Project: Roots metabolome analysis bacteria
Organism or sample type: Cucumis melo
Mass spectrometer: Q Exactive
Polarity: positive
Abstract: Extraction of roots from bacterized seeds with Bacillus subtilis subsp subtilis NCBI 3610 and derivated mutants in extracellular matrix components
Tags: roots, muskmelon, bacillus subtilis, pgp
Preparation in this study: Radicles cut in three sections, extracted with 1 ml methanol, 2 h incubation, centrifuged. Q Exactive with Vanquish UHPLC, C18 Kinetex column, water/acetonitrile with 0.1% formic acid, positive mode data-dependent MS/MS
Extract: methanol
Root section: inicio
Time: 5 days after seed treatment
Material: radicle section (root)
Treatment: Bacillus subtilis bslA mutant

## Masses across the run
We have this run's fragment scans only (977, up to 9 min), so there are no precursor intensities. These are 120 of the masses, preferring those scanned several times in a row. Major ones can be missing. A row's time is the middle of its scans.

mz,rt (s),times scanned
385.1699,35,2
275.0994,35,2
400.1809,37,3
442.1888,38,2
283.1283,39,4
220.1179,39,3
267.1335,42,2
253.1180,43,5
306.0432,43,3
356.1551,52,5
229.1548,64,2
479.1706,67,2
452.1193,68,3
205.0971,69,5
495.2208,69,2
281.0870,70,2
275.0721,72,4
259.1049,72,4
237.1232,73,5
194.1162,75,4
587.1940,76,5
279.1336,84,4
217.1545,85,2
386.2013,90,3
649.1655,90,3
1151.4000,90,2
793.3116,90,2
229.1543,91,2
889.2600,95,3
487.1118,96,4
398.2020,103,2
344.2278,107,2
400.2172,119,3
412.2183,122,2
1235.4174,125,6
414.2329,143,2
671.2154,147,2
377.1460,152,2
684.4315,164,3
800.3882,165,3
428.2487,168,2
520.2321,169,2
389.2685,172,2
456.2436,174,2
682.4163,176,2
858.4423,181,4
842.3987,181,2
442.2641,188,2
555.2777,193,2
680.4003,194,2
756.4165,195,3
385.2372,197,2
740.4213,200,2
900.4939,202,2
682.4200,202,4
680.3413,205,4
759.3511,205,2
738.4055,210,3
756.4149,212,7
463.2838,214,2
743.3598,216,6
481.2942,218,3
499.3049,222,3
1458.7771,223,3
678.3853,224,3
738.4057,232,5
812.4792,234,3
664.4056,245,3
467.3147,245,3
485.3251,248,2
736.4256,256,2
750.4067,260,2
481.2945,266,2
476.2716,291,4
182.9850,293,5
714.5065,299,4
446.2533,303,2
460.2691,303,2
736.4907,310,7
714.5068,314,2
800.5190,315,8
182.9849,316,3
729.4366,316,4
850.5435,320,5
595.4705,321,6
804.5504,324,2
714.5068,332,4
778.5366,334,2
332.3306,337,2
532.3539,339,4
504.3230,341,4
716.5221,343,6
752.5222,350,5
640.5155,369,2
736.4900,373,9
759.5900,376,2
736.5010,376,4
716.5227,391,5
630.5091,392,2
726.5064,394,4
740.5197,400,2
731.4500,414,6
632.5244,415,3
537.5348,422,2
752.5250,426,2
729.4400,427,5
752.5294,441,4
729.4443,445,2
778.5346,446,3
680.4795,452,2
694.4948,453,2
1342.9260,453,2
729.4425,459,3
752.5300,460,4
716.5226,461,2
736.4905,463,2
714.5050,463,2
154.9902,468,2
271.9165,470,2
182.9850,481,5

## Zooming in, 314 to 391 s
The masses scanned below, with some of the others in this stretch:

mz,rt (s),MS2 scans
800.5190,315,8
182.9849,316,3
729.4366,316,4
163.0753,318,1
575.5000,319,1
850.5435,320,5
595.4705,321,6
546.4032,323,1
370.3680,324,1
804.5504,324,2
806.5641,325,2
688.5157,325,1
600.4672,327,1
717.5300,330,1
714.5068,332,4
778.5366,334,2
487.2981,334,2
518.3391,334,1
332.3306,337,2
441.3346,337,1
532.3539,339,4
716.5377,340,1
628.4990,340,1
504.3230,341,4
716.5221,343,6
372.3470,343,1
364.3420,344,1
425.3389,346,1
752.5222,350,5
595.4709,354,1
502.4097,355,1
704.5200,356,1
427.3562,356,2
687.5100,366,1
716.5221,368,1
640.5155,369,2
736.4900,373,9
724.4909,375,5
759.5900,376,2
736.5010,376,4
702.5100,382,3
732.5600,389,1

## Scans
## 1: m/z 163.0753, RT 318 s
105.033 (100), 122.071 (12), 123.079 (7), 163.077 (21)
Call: Likely formula C10H10O2 ([M+H]+, ion C10H11O2+). Estimated probability 0.86.
Ranked candidates for C10H10O2 [M+H]+: Allyl benzoate, C=CCOC(=O)c1ccccc1 (0.33); Benzoylacetone, CC(=O)CC(=O)c1ccccc1 (0.09); 1-(7-methoxycyclohepta-1,3,4,6-tetraen-1-yl)ethanone, COC1=CC=C=CC=C1C(C)=O (0.04); other (0.54)
Peaks: 105.033 = C7H5O+ loss of C3H6O; 163.077 = C10H11O2+ (precursor)

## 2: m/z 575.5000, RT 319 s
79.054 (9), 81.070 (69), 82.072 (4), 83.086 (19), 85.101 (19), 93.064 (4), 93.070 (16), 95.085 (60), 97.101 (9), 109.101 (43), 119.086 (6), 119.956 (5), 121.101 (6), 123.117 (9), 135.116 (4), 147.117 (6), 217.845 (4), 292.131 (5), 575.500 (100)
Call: Tentative composition C37H67O4+. The call may need more than this one scan. Estimated probability 0.77.
Peaks: 79.054 = C6H7+; 81.070 = C6H9+; 83.086 = C6H11+; 85.101 = C6H13+; 93.070 = C7H9+; 95.085 = C7H11+; 97.101 = C7H13+; 109.101 = C8H13+; 119.086 = C9H11+; 121.101 = C9H13+; 123.117 = C9H15+; 135.116 = C10H15+; 147.117 = C11H15+; 575.500 = C37H67O4+ (precursor)

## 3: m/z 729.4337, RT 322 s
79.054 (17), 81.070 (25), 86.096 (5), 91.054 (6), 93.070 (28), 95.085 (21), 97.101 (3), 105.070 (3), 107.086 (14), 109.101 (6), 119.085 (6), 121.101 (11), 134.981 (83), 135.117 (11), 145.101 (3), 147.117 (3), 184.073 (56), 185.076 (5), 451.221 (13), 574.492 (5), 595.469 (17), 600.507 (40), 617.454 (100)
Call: By mass alone: 135.117 C10H15+, 121.101 C9H13+, 119.085 C9H11+, 109.101 C8H13+, 107.086 C8H11+, 95.085 C7H11+, 93.070 C7H9+, 91.054 C7H7+, 86.096 C5H12N+, 81.070 C6H9+, 79.054 C6H7+. No formula scored well. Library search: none.

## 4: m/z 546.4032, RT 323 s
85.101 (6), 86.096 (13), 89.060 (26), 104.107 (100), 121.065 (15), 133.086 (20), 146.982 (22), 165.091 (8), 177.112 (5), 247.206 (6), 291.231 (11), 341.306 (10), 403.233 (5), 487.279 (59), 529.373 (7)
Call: Tentative composition C29H56NO8+. Estimated probability 0.76.
Peaks: 85.101 = C6H13+; 121.065 = C8H9O+; 165.091 = C10H13O2+; 247.206 = C17H27O+; 291.231 = C19H31O2+; 341.306 = C21H41O3+; 403.233 = C20H35O8+; 529.373 = C29H53O8+ loss of NH3

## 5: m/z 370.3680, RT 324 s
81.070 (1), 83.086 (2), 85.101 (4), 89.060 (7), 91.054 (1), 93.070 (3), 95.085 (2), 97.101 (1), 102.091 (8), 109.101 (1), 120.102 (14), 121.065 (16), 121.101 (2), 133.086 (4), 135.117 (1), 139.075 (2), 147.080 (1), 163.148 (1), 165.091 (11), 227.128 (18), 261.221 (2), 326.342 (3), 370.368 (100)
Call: By mass alone: 133.086 C6H13O3+, 121.101 C9H13+, 121.065 C8H9O+, 120.102 C5H14NO2+, 102.091 C5H12NO+, 95.085 C7H11+, 93.070 C7H9+, 89.060 C4H9O2+, 85.101 C6H13+, 83.086 C6H11+, 81.070 C6H9+. No formula scored well. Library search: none.

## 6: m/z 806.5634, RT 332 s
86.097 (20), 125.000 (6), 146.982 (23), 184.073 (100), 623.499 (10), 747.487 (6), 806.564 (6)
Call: Likely formula C46H80NO8P ([M+H]+, ion C46H81NO8P+). Estimated probability 0.89. Class: Glycerophospholipids.
Peaks: 86.097 = C5H12N+; 125.000 = C2H6O4P+; 184.073 = C5H15NO4P+; 623.499 = C34H72O7P+; 806.564 = C46H81NO8P+ (precursor)

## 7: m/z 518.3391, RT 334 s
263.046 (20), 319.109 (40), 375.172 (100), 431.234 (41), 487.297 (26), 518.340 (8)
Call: Losses from the precursor: CH5N to 487.297. Formula candidates: C30H49NO4P+, score 0.32. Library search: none.

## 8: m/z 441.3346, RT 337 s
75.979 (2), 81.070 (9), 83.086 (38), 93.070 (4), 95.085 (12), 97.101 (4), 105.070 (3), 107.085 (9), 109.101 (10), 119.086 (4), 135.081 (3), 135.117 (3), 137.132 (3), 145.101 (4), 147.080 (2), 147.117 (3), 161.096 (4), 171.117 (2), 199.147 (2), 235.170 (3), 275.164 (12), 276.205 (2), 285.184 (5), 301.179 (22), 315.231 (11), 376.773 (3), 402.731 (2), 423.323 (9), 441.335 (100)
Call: Tentative composition C29H45O3+. The call may need more than this one scan. Estimated probability 0.58.
Peaks: 81.070 = C6H9+; 83.086 = C6H11+; 93.070 = C7H9+; 95.085 = C7H11+; 97.101 = C7H13+; 105.070 = C8H9+; 107.085 = C8H11+; 109.101 = C8H13+; 119.086 = C9H11+; 135.081 = C9H11O+; 135.117 = C10H15+; 137.132 = C10H17+; 145.101 = C11H13+; 147.080 = C10H11O+; 147.117 = C11H15+; 161.096 = C11H13O+; 171.117 = C13H15+; 199.147 = C15H19+; 235.170 = C15H23O2+; 275.164 = C17H23O3+; 285.184 = C19H25O2+; 301.179 = C19H25O3+; 315.231 = C21H31O2+; 423.323 = C29H43O2+ loss of H2O; 441.335 = C29H45O3+ (precursor)

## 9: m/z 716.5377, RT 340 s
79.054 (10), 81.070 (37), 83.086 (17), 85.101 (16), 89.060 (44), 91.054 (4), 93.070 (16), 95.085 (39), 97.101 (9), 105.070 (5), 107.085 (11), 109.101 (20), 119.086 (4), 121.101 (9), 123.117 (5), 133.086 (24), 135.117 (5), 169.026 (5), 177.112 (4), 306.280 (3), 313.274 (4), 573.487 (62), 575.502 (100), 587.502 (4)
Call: By mass alone: 133.086 C6H13O3+, 123.117 C9H15+, 121.101 C9H13+, 109.101 C8H13+, 107.085 C8H11+, 97.101 C7H13+, 95.085 C7H11+, 93.070 C7H9+, 89.060 C4H9O2+, 85.101 C6H13+, 83.086 C6H11+, 81.070 C6H9+, 79.054 C6H7+. No formula scored well. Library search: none.

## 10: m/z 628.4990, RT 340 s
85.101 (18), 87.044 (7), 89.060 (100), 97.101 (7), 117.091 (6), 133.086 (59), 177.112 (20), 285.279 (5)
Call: Tentatively CCCCCCCCCCCCCCOCCOCCOCCOCCOCCOCCOCCOCCOCCO or a related isomer (C32H66O10, [M+NH4]+). Estimated probability 0.69.
Peaks: 85.101 = C6H13+; 87.044 = C4H7O2+; 89.060 = C4H9O2+; 97.101 = C7H13+; 117.091 = C6H13O2+; 133.086 = C6H13O3+; 177.112 = C8H17O4+; 285.279 = C18H37O2+

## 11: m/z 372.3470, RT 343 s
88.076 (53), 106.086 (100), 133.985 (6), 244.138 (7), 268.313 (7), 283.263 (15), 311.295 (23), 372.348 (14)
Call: Likely N,N-bis(2-hydroxyethyl)octadecanamide, CCCCCCCCCCCCCCCCCC(=O)N(CCO)CCO or a close isomer (C22H45NO3, [M+H]+). Estimated probability 0.77. Class: Fatty Acyls.
Peaks: 88.076 = C4H10NO+; 106.086 = C4H12NO2+; 283.263 = C18H35O2+ loss of C4H11NO; 311.295 = C20H39O2+ loss of C2H7NO; 372.348 = C22H46NO3+ (precursor)

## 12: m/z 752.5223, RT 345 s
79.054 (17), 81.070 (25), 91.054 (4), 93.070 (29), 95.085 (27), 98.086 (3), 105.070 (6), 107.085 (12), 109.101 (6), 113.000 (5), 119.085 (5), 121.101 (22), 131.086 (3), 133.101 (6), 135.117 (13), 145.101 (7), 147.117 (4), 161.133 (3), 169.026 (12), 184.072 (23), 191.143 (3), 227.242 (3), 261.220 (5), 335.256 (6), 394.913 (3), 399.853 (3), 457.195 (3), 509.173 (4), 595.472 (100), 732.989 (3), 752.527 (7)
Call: Tentative composition C42H75NO8P+. Estimated probability 0.88.
Peaks: 79.054 = C6H7+; 81.070 = C6H9+; 91.054 = C7H7+; 93.070 = C7H9+; 95.085 = C7H11+; 105.070 = C8H9+; 107.085 = C8H11+; 109.101 = C8H13+; 113.000 = CH6O4P+; 119.085 = C9H11+; 121.101 = C9H13+; 133.101 = C10H13+; 135.117 = C10H15+; 145.101 = C11H13+; 147.117 = C11H15+; 169.026 = C4H10O5P+; 184.072 = C5H15NO4P+; 261.220 = C18H29O+; 752.527 = C42H75NO8P+ (precursor)

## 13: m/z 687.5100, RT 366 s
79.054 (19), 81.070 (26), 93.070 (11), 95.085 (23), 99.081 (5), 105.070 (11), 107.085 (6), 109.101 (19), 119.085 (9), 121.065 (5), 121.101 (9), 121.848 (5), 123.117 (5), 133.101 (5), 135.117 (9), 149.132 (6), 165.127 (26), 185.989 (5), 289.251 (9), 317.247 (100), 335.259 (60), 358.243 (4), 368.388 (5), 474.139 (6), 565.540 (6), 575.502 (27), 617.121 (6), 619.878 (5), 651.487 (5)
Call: By mass alone: 165.127 C11H17O+, 149.132 C11H17+, 135.117 C10H15+, 133.101 C10H13+, 123.117 C9H15+, 121.101 C9H13+, 121.065 C8H9O+, 119.085 C9H11+, 109.101 C8H13+, 107.085 C8H11+, 105.070 C8H9+, 95.085 C7H11+, 93.070 C7H9+, 81.070 C6H9+, 79.054 C6H7+. Formula candidates: C42H72O5P+, score 0.32. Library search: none.

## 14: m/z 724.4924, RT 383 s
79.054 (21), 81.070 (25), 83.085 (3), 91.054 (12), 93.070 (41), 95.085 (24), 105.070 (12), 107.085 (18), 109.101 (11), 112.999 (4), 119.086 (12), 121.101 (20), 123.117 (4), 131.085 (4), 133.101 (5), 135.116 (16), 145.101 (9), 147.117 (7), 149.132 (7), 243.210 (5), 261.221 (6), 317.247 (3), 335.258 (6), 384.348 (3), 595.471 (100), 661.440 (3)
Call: Likely CCC=CCC=CCC=CCCCCCCCC(=O)OCC(COP(=O)(O)OC)OC(=O)CCCCCCCC=CCC=CCC=CCC or a close isomer (C40H67O8P, [M+NH4]+). Estimated probability 0.80.
Peaks: 79.054 = C6H7+; 81.070 = C6H9+; 91.054 = C7H7+; 93.070 = C7H9+; 95.085 = C7H11+; 105.070 = C8H9+; 107.085 = C8H11+; 109.101 = C8H13+; 112.999 = CH6O4P+; 119.086 = C9H11+; 121.101 = C9H13+; 131.085 = C10H11+; 133.101 = C10H13+; 135.116 = C10H15+; 145.101 = C11H13+; 147.117 = C11H15+; 149.132 = C11H17+; 243.210 = C18H27+; 261.221 = C18H29O+; 335.258 = C21H35O3+

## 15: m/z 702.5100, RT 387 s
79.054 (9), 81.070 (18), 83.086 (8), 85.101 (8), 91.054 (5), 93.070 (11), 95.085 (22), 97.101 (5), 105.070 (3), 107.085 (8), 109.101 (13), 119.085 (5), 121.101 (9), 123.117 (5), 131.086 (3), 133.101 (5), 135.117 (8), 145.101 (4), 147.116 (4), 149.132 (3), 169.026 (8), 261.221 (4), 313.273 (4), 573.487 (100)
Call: Tentatively CCC=CCC=CCC=CCCCCCCCC(=O)OC(COC(=O)CCCCCCCCCCCCCCC)COP(=O)(O)OC or a related isomer (C38H69O8P, [M+NH4]+). Estimated probability 0.62. Class: Glycerophospholipids.
Peaks: 79.054 = C6H7+; 81.070 = C6H9+; 83.086 = C6H11+; 85.101 = C6H13+; 91.054 = C7H7+; 93.070 = C7H9+; 95.085 = C7H11+; 97.101 = C7H13+; 107.085 = C8H11+; 109.101 = C8H13+; 119.085 = C9H11+; 121.101 = C9H13+; 123.117 = C9H15+; 133.101 = C10H13+; 135.117 = C10H15+; 169.026 = C4H10O5P+; 573.487 = C37H65O4+

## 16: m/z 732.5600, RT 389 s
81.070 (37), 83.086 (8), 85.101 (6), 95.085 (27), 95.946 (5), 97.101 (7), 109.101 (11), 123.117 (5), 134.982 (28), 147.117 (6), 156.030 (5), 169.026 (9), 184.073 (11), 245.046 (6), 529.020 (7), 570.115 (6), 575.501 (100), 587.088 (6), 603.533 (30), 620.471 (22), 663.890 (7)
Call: By mass alone: 147.117 C11H15+, 123.117 C9H15+, 109.101 C8H13+, 97.101 C7H13+, 95.085 C7H11+, 85.101 C6H13+, 83.086 C6H11+, 81.070 C6H9+. No formula scored well. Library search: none.

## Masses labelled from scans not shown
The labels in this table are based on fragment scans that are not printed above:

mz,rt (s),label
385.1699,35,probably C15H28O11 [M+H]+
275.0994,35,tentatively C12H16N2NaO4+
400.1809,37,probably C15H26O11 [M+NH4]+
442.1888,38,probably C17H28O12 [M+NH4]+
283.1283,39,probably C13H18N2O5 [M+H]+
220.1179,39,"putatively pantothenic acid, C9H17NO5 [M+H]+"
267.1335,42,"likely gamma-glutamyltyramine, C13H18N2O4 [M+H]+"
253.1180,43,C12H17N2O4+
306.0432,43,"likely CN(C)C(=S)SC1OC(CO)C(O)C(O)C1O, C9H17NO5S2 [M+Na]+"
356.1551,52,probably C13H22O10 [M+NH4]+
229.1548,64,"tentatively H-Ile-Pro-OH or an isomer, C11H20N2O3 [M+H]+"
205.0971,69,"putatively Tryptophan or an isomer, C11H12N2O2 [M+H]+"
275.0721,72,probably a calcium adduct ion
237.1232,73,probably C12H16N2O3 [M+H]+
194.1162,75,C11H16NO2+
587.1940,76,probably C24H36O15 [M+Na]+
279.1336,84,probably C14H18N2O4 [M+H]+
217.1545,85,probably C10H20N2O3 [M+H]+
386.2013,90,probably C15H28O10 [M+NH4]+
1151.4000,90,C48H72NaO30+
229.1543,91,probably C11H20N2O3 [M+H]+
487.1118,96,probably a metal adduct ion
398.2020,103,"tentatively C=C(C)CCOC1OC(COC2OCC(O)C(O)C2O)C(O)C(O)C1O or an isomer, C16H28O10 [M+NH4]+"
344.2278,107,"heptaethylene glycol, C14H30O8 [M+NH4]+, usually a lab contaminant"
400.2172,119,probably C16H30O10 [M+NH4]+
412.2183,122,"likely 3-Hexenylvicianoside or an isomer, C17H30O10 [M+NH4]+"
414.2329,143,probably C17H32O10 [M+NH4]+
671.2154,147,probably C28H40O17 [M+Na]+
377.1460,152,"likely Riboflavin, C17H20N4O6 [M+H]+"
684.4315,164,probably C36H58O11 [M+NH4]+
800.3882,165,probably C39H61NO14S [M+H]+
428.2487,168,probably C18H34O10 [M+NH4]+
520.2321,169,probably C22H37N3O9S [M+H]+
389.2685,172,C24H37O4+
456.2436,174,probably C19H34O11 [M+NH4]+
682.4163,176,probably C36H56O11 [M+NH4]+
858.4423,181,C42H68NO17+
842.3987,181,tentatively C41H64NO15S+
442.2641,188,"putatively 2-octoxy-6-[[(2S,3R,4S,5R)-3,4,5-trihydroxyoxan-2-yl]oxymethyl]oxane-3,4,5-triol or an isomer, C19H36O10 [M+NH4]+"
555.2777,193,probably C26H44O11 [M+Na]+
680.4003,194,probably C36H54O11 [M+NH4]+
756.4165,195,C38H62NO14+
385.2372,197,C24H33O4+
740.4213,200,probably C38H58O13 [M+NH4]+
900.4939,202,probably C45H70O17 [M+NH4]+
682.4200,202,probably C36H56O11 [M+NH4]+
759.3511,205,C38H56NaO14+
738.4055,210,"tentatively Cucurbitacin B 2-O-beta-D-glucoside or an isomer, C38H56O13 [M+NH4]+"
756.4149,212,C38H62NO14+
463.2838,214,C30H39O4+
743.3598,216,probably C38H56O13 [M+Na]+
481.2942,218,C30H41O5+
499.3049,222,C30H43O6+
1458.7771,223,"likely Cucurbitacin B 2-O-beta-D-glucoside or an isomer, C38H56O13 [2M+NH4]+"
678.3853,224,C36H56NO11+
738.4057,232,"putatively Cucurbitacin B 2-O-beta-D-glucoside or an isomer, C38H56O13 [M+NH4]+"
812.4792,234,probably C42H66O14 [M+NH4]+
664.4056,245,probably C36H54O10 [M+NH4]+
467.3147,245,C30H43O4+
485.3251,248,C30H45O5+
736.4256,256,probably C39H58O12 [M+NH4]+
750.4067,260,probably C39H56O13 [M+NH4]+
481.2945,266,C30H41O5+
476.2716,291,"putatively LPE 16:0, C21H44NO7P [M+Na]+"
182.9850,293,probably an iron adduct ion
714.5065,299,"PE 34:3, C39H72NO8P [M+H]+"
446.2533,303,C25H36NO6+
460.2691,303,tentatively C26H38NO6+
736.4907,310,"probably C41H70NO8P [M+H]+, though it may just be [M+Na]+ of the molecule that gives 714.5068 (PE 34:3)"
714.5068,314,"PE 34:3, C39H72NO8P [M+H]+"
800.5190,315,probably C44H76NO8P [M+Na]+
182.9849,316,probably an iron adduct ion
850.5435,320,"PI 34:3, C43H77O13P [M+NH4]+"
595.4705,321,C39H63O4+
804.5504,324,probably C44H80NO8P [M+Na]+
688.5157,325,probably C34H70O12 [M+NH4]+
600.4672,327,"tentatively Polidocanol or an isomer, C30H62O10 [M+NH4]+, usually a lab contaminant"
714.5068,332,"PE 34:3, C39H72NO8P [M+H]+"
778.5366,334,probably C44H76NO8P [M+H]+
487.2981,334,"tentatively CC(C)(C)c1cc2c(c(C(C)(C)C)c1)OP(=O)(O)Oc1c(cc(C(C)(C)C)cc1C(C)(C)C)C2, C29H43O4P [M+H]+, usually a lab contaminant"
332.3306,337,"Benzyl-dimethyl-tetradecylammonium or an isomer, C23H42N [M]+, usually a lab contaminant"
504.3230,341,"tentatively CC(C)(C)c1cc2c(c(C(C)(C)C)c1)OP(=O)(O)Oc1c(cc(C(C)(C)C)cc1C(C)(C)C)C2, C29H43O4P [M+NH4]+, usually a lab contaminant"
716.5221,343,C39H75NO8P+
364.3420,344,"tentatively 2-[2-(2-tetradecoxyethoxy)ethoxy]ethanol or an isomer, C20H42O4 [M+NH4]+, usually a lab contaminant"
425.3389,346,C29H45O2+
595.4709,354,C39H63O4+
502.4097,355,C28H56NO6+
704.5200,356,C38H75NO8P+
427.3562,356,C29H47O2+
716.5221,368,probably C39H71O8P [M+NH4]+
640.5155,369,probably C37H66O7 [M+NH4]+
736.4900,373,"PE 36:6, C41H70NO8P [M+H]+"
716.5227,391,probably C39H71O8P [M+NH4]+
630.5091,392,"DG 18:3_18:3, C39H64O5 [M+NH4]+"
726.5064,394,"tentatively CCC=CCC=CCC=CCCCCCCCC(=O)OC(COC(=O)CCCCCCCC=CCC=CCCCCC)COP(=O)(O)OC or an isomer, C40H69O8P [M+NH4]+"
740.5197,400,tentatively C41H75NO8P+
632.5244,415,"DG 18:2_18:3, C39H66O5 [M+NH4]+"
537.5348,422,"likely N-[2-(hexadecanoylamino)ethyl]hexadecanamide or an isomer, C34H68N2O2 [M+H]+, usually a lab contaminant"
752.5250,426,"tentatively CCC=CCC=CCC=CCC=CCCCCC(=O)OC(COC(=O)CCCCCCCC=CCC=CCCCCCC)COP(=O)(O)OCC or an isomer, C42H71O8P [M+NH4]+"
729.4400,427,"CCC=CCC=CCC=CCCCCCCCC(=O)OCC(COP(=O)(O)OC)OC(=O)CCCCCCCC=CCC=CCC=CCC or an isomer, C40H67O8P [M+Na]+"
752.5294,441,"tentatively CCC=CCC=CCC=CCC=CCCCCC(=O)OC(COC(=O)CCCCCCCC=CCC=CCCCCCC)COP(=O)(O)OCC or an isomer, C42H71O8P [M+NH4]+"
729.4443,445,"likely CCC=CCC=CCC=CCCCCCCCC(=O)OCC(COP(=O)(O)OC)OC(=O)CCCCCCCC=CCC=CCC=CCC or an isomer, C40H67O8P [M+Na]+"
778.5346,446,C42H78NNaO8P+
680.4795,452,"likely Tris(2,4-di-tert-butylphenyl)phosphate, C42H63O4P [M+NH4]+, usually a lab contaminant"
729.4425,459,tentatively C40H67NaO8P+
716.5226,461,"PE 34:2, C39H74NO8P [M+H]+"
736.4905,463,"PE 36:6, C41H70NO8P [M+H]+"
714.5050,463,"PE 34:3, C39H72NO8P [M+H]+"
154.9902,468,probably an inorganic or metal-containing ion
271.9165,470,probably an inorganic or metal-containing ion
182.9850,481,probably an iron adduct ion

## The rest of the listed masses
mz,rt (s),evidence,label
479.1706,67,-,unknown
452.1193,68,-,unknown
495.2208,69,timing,probably [2M+Na]+ of the molecule that gives 237.1232 (C12H16N2O3)
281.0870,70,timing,probably [M+2Na-H]+ of the molecule that gives 237.1232 (C12H16N2O3)
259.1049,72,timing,probably [M+Na]+ of the molecule that gives 237.1232 (C12H16N2O3)
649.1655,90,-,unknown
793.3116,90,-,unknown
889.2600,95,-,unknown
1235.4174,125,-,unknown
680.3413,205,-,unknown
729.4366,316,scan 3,unknown
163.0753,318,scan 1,probably C10H10O2 [M+H]+
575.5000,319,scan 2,tentatively C37H67O4+
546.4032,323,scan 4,tentatively C29H56NO8+
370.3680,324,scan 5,unknown
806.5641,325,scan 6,probably C46H80NO8P [M+H]+
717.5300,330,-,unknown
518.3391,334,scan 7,unknown
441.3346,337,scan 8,tentatively C29H45O3+
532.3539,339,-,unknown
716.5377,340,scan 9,unknown
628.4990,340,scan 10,"tentatively CCCCCCCCCCCCCCOCCOCCOCCOCCOCCOCCOCCOCCOCCO or an isomer, C32H66O10 [M+NH4]+, usually a lab contaminant"
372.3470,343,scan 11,"likely N,N-bis(2-hydroxyethyl)octadecanamide or an isomer, C22H45NO3 [M+H]+, usually a lab contaminant"
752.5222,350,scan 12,tentatively C42H75NO8P+
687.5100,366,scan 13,unknown
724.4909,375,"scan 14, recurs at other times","likely CCC=CCC=CCC=CCCCCCCCC(=O)OCC(COP(=O)(O)OC)OC(=O)CCCCCCCC=CCC=CCC=CCC or an isomer, C40H67O8P [M+NH4]+ (perhaps background, or a peak's tail)"
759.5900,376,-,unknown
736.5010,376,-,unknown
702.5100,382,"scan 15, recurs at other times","tentatively CCC=CCC=CCC=CCCCCCCCC(=O)OC(COC(=O)CCCCCCCCCCCCCCC)COP(=O)(O)OC or an isomer, C38H69O8P [M+NH4]+ (perhaps background, or a peak's tail)"
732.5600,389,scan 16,unknown
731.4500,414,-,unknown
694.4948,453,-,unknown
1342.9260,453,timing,"probably [2M+NH4]+ of the molecule that gives 680.4795 (likely Tris(2,4-di-tert-butylphenyl)phosphate), usually a lab contaminant"
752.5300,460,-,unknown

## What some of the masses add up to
- At 73 s, 4 masses probably come from one molecule, C12H16N2O3: 237.1232 [M+H]+, 259.1049 [M+Na]+, 281.0870 [M+2Na-H]+ and 495.2208 [2M+Na]+.
- At 452 s, 2 masses probably come from one molecule, likely Tris(2,4-di-tert-butylphenyl)phosphate (C42H63O4P), usually a lab contaminant: 680.4795 [M+NH4]+ and 1342.9260 [2M+NH4]+.